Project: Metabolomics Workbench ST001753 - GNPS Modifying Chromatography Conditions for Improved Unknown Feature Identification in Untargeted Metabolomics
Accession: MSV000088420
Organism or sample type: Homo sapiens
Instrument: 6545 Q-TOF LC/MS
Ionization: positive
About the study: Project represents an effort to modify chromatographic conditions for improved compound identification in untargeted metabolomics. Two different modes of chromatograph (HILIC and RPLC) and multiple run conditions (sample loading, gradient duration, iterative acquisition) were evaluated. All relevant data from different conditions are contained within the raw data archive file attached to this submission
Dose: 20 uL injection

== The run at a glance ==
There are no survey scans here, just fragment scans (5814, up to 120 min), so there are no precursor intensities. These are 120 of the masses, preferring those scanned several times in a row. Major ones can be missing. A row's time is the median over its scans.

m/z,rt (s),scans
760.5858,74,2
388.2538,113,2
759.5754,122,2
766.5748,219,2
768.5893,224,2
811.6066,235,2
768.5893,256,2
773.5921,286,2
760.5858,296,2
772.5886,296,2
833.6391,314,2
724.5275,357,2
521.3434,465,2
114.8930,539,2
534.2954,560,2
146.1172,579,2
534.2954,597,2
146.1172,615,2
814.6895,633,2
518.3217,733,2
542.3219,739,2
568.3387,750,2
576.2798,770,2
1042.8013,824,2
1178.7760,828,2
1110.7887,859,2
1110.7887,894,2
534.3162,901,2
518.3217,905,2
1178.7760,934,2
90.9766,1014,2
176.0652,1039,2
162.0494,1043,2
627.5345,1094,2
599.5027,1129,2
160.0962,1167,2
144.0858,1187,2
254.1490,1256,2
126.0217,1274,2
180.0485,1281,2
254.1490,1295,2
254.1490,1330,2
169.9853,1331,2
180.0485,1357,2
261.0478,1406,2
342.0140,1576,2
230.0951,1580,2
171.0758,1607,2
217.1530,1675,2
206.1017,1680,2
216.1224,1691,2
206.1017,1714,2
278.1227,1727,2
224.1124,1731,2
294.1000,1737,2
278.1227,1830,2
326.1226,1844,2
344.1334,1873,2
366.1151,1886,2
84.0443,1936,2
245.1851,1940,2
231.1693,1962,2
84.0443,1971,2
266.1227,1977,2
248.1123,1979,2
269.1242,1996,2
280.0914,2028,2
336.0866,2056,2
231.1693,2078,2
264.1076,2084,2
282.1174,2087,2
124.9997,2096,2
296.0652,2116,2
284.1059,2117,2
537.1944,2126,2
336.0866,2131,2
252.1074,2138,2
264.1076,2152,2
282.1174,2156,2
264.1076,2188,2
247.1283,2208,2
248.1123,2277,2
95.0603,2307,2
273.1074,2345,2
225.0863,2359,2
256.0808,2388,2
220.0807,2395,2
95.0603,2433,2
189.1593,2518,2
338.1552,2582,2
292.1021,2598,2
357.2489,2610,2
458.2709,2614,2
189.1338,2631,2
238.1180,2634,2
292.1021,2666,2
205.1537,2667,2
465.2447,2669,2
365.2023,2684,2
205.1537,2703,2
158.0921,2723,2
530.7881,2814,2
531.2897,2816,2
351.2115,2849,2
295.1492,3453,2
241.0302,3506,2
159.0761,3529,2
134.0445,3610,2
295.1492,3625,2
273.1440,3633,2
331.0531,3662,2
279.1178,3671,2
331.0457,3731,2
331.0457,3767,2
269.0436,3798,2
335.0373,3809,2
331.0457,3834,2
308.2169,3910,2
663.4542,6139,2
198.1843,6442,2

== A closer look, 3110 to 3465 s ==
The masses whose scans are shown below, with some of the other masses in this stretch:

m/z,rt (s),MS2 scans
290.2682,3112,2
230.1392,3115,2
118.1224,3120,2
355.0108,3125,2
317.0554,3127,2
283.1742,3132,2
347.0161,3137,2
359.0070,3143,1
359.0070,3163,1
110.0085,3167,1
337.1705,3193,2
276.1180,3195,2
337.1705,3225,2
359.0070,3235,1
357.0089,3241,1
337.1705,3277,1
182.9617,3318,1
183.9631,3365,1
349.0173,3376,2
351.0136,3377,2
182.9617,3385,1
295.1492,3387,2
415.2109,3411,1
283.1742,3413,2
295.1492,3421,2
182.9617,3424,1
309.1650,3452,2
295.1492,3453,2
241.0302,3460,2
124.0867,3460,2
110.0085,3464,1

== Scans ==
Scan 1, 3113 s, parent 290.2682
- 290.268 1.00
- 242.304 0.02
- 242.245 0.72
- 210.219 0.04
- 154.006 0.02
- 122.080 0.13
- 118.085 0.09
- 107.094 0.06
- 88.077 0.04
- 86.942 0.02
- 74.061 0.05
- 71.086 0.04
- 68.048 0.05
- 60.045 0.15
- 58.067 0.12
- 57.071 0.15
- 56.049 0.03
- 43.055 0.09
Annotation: The ion is C16H36NO3+. This scan alone may not settle the call.

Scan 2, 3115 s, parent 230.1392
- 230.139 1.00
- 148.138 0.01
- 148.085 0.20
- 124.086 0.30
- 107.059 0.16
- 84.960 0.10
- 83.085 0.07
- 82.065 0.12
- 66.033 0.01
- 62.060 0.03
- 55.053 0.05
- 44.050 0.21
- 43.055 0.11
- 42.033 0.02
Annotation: Tentative composition C12H16N5+.

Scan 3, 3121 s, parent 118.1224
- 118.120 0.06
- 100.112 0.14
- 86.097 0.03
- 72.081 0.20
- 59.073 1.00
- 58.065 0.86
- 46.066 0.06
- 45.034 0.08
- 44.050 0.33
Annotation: [M+H]+ of C6H15NO, probably N,N-Diethylethanolamine, CCN(CC)CCO. Confidence 0.80. Class: Organonitrogen compounds.
Ranked candidates for C6H15NO [M+H]+:
- N,N-Diethylethanolamine, CCN(CC)CCO (80%)
- none of these (20%)
Assigned peaks:
- 44.050 = C2H6N+ (loss of C4H10O)
- 45.034 = C2H5O+ (loss of C4H11N)
- 58.065 = C3H8N+ (loss of C3H8O)
- 72.081 = C4H10N+ (loss of C2H6O)
- 100.112 = C6H14N+ (loss of H2O)

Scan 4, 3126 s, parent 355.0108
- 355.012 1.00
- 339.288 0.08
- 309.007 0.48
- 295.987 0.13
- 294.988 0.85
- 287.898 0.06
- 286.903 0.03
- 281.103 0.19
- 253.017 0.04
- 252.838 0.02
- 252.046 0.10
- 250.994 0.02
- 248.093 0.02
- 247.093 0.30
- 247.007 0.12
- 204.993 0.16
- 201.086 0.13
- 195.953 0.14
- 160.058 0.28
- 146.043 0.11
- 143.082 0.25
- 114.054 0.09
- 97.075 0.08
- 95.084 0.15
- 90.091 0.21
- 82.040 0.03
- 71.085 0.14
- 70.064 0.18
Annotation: Ion C14H16BrN2O2S+, likely [M+H]+ of C14H15BrN2O2S; structure open. This scan alone may not settle the call. Confidence 0.70.
Assigned peaks:
- 70.064 = C4H8N+
- 71.085 = C5H11+
- 90.091 = C4H12NO+
- 95.084 = C7H11+
- 114.054 = C5H8NO2+
- 143.082 = C6H11N2O2+
- 247.007 = C8H12BrN2O2+
- 294.988 = C12H12BrN2S+ (loss of C2H4O2)
- 295.987 = C13H13BrOS+•
- 309.007 = C13H14BrN2S+ (loss of CH2O2)
- 355.012 = C14H16BrN2O2S+ precursor

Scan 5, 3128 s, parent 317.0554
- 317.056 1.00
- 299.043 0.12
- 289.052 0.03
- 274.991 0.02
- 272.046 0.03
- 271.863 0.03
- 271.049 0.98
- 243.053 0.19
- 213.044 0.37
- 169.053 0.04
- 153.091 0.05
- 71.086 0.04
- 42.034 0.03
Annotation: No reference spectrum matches. Formula candidates: C10H13N4O6S+ 0.18.

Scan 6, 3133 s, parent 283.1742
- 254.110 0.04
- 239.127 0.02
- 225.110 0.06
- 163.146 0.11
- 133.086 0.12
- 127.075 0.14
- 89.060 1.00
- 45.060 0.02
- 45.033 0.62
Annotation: Tentatively Hexaethylene glycol, OCCOCCOCCOCCOCCOCCO (C12H26O7, [M+H]+). Confidence 0.67. Class: Organooxygen compounds.
Ranked candidates for C12H26O7 [M+H]+:
- Hexaethylene glycol, OCCOCCOCCOCCOCCOCCO (67%)
- none of these (33%)
Assigned peaks:
- 45.033 = C2H5O+
- 89.060 = C4H9O2+
- 127.075 = C7H11O2+
- 133.086 = C6H13O3+

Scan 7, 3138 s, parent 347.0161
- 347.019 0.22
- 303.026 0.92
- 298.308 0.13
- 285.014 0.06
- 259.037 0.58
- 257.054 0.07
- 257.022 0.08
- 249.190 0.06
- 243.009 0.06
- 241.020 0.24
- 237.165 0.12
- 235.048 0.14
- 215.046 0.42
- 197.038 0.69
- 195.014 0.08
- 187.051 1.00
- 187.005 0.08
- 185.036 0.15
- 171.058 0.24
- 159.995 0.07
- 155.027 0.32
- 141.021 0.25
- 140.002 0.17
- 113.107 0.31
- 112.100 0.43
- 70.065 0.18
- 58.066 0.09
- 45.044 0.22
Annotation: Tentatively O=C(O)c1cnn(-c2nc3cc(OC(F)(F)F)c(Cl)cc3[nH]2)c1 (C12H6ClF3N4O3, [M+H]+). This scan alone may not settle the call. Confidence 0.69.
Ranked candidates for C12H6ClF3N4O3 [M+H]+:
- O=C(O)c1cnn(-c2nc3cc(OC(F)(F)F)c(Cl)cc3[nH]2)c1 (69%)
- none of these (31%)
Assigned peaks:
- 185.036 = C7H6FN2O3+
- 187.051 = C10H7N2O2+
- 215.046 = C11H7N2O3+
- 241.020 = C10H6ClF2N3+•
- 285.014 = C11H5ClF3N4+ (loss of CH2O3)
- 303.026 = C11H7ClF3N4O+ (loss of CO2)
- 347.019 = C12H7ClF3N4O3+ precursor

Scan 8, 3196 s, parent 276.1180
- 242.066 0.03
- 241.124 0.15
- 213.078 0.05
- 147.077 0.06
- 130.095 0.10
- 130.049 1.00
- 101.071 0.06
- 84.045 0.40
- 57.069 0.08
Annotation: The ion is C10H18N3O6+. Confidence 1.00. Class: Carboxylic acids and derivatives.
Assigned peaks:
- 57.069 = C4H9+
- 84.045 = C4H6NO+
- 101.071 = C4H9N2O+
- 130.049 = C5H8NO3+
- 147.077 = C5H11N2O3+

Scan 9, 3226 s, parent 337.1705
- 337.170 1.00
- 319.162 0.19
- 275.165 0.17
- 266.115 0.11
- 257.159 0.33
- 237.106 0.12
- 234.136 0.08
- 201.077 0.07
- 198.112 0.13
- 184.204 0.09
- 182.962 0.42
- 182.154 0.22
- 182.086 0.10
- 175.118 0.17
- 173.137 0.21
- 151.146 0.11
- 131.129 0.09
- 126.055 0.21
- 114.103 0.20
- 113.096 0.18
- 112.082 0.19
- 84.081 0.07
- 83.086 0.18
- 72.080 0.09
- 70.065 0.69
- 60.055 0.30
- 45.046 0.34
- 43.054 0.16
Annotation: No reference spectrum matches. No formula scored well. Losses from the precursor: C6H10O5 to 175.118. By mass alone: 131.129 C5H15N4+, 126.055 C6H8NO2+, 84.081 C5H10N+, 83.086 C6H11+, 72.080 C4H10N+, 70.065 C4H8N+, 43.054 C3H7+. Possible markers: 70.065 (proline immonium).

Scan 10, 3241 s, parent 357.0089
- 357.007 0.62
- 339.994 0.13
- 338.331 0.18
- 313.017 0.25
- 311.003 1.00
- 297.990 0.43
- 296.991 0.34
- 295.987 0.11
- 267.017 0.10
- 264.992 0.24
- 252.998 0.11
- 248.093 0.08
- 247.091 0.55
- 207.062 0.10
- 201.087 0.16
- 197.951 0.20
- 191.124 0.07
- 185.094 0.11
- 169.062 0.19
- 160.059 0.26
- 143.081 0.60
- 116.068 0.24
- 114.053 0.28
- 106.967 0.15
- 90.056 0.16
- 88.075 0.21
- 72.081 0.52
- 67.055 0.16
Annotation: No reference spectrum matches. No formula scored well. Losses from the precursor: CH2O2 to 311.003. By mass alone: 143.081 C6H11N2O2+, 88.075 C4H10NO+, 72.081 C4H10N+, 67.055 C5H7+.

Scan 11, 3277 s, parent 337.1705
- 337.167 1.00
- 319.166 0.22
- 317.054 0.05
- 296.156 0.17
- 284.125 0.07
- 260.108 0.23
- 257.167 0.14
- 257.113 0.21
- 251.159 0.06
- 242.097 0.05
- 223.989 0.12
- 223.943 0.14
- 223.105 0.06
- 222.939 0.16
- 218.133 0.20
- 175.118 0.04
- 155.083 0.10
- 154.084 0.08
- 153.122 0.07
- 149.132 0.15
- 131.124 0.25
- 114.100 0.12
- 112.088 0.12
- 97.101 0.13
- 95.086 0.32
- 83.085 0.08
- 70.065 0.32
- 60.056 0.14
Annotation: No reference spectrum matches. No formula scored well. Losses from the precursor: C6H10O5 to 175.118. By mass alone: 97.101 C7H13+, 95.086 C7H11+, 83.085 C6H11+, 70.065 C4H8N+. Possible markers: 70.065 (proline immonium).

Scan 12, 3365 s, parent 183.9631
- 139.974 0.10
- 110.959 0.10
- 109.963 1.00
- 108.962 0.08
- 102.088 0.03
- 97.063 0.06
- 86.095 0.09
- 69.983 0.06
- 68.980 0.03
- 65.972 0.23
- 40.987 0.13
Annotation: Likely inorganic or metal-containing ion. Confidence 0.80.

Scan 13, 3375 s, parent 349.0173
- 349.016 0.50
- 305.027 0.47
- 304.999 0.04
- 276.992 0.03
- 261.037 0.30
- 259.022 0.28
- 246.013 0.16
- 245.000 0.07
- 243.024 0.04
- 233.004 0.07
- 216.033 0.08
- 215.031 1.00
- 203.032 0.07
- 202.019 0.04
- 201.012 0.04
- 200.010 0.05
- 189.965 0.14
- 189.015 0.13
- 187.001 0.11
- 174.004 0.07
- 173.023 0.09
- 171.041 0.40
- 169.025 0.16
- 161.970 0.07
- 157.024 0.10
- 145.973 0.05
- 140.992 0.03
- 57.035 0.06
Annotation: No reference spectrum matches. Formula candidates: C9H10N4O9P+ 0.11. Losses from the precursor: CO2 to 305.027.

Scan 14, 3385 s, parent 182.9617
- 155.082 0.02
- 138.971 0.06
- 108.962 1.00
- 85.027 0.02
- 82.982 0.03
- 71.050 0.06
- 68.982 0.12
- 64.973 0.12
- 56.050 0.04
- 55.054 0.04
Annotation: Likely inorganic or metal-containing ion. Confidence 0.80.

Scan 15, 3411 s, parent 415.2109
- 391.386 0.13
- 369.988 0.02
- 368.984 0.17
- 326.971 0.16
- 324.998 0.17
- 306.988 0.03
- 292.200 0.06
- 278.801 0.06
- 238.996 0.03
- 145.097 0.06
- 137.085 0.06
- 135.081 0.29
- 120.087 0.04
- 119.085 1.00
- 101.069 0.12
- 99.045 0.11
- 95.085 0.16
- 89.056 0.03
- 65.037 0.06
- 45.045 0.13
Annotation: Ion C24H31O6+, likely [M+H]+ of C24H30O6; structure open. Confidence 0.81.
Assigned peaks:
- 95.085 = C7H11+
- 99.045 = C5H7O2+
- 119.085 = C9H11+
- 135.081 = C9H11O+

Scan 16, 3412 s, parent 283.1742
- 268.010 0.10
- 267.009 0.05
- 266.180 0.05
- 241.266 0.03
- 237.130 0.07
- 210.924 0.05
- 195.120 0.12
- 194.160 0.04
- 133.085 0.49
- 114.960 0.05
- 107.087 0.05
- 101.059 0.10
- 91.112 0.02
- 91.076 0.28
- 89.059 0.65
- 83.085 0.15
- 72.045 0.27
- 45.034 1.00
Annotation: Ion C12H27O7+, likely [M+H]+ of C12H26O7; structure open. Confidence 0.92.
Ranked candidates for C12H26O7 [M+H]+:
- Hexaethylene glycol, OCCOCCOCCOCCOCCOCCO (39%)
- none of these (61%)
Assigned peaks:
- 45.034 = C2H5O+
- 83.085 = C6H11+
- 91.076 = C4H11O2+
- 101.059 = C5H9O2+
- 133.085 = C6H13O3+

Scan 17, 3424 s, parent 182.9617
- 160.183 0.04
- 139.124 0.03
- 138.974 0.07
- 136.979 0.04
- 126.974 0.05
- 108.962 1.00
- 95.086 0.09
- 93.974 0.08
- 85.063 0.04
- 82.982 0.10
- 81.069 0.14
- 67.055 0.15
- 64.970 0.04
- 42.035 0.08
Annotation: Likely inorganic or metal-containing ion. Confidence 0.80.

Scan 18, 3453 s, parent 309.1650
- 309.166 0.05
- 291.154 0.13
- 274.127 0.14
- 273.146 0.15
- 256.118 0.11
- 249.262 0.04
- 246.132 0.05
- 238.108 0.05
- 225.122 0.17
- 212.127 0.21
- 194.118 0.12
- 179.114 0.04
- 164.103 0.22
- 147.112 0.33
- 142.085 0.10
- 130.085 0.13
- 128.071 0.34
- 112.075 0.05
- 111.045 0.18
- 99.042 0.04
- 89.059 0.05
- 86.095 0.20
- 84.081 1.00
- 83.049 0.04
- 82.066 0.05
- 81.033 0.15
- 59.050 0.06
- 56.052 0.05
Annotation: Ion C12H25N2O7+, likely [M+H]+ of C12H24N2O7; structure open. Confidence 0.94. Class: Carboxylic acids and derivatives.
Ranked candidates for C12H24N2O7 [M+H]+:
- fructosyl-lysine, NC(CCCCNCC(=O)C(O)C(O)C(O)CO)C(=O)O (24%)
- NC(CCCCNC(C=O)C(O)C(O)C(O)CO)C(=O)O (9%)
- NC(CCCCNC1OC(CO)C(O)C(O)C1O)C(=O)O (7%)
- NC(CCCCNC1(CO)OC(CO)C(O)C1O)C(=O)O (3%)
- Glucoselysine, NC(CCCCNC1C(O)OC(CO)C(O)C1O)C(=O)O (3%)
- none of these (54%)
Assigned peaks:
- 81.033 = C5H5O+
- 82.066 = C5H8N+
- 84.081 = C5H10N+
- 86.095 = C5H12N+
- 89.059 = C4H9O2+
- 112.075 = C6H10NO+
- 128.071 = C6H10NO2+
- 130.085 = C6H12NO2+
- 142.085 = C7H12NO2+
- 147.112 = C6H15N2O2+
- 194.118 = C11H16NO2+
- 212.127 = C11H18NO3+
- 225.122 = C11H17N2O3+
- 238.108 = C12H16NO4+
- 246.132 = C11H20NO5+ (loss of CH5NO2)
- 256.118 = C12H18NO5+ (loss of 2 H2O + NH3)
- 273.146 = C12H21N2O5+ (loss of 2 H2O)
- 274.127 = C12H20NO6+ (loss of H2O + NH3)
- 291.154 = C12H23N2O6+ (loss of H2O)
- 309.166 = C12H25N2O7+ precursor

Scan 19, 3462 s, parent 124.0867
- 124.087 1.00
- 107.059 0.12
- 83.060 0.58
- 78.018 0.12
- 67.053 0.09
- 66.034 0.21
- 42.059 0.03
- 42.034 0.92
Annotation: The ion is C6H10N3+. Confidence 1.00.
Assigned peaks:
- 42.034 = C2H4N+ (loss of C4H6N2)
- 66.034 = C4H4N+ (loss of C2H6N2)
- 83.060 = C4H7N2+ (loss of C2H3N)
- 107.059 = C6H7N2+ (loss of NH3)
- 124.087 = C6H10N3+ precursor

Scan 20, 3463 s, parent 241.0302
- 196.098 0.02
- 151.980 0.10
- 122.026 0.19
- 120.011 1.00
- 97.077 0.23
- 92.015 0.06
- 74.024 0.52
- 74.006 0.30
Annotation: [M+H]+ of Cystine (C6H12N2O4S2); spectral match. C(N)(CSSCC(N)C(=O)O)C(=O)O Isomers are not excluded. Compound class: Organic acids and derivatives / Carboxylic acids and derivatives.
Assigned peaks:
- 74.006 = C2H4NS+
- 74.024 = C2H4NO2+
- 120.011 = C3H6NO2S+
- 122.026 = C3H8NO2S+

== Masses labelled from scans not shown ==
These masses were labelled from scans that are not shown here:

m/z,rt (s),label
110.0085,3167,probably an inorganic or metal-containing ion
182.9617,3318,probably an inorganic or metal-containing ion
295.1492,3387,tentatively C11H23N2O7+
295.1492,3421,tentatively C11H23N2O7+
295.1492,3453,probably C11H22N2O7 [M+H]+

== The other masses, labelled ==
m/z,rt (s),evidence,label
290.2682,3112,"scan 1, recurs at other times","probably C16H36NO3+ (perhaps background, or a peak's tail)"
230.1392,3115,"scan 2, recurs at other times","tentatively C12H16N5+ (perhaps background, or a peak's tail)"
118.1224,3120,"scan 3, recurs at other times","likely N,N-Diethylethanolamine, C6H15NO [M+H]+, usually a lab contaminant (perhaps background, or a peak's tail)"
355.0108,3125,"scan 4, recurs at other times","probably C14H15BrN2O2S [M+H]+ (perhaps background, or a peak's tail)"
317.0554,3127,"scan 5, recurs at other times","unlabelled (perhaps background, or a peak's tail)"
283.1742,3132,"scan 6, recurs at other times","tentatively Hexaethylene glycol, C12H26O7 [M+H]+, usually a lab contaminant (perhaps background, or a peak's tail)"
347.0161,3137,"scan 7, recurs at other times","tentatively O=C(O)c1cnn(-c2nc3cc(OC(F)(F)F)c(Cl)cc3[nH]2)c1, C12H6ClF3N4O3 [M+H]+ (perhaps background, or a peak's tail)"
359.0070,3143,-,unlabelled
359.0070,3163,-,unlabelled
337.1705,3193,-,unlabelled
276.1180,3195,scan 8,C10H18N3O6+
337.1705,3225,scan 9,unlabelled
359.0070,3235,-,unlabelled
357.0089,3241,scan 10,unlabelled
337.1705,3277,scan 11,unlabelled
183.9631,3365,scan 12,probably an inorganic or metal-containing ion
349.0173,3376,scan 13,unlabelled
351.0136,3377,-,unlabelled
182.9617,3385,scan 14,probably an inorganic or metal-containing ion
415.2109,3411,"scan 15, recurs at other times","probably C24H30O6 [M+H]+ (perhaps background, or a peak's tail)"
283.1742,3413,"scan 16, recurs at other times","probably C12H26O7 [M+H]+ (perhaps background, or a peak's tail)"
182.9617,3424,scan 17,probably an inorganic or metal-containing ion
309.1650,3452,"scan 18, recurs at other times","probably C12H24N2O7 [M+H]+ (perhaps background, or a peak's tail)"
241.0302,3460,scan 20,"putatively Cystine, C6H12N2O4S2 [M+H]+"
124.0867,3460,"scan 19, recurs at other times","C6H10N3+ (perhaps background, or a peak's tail)"
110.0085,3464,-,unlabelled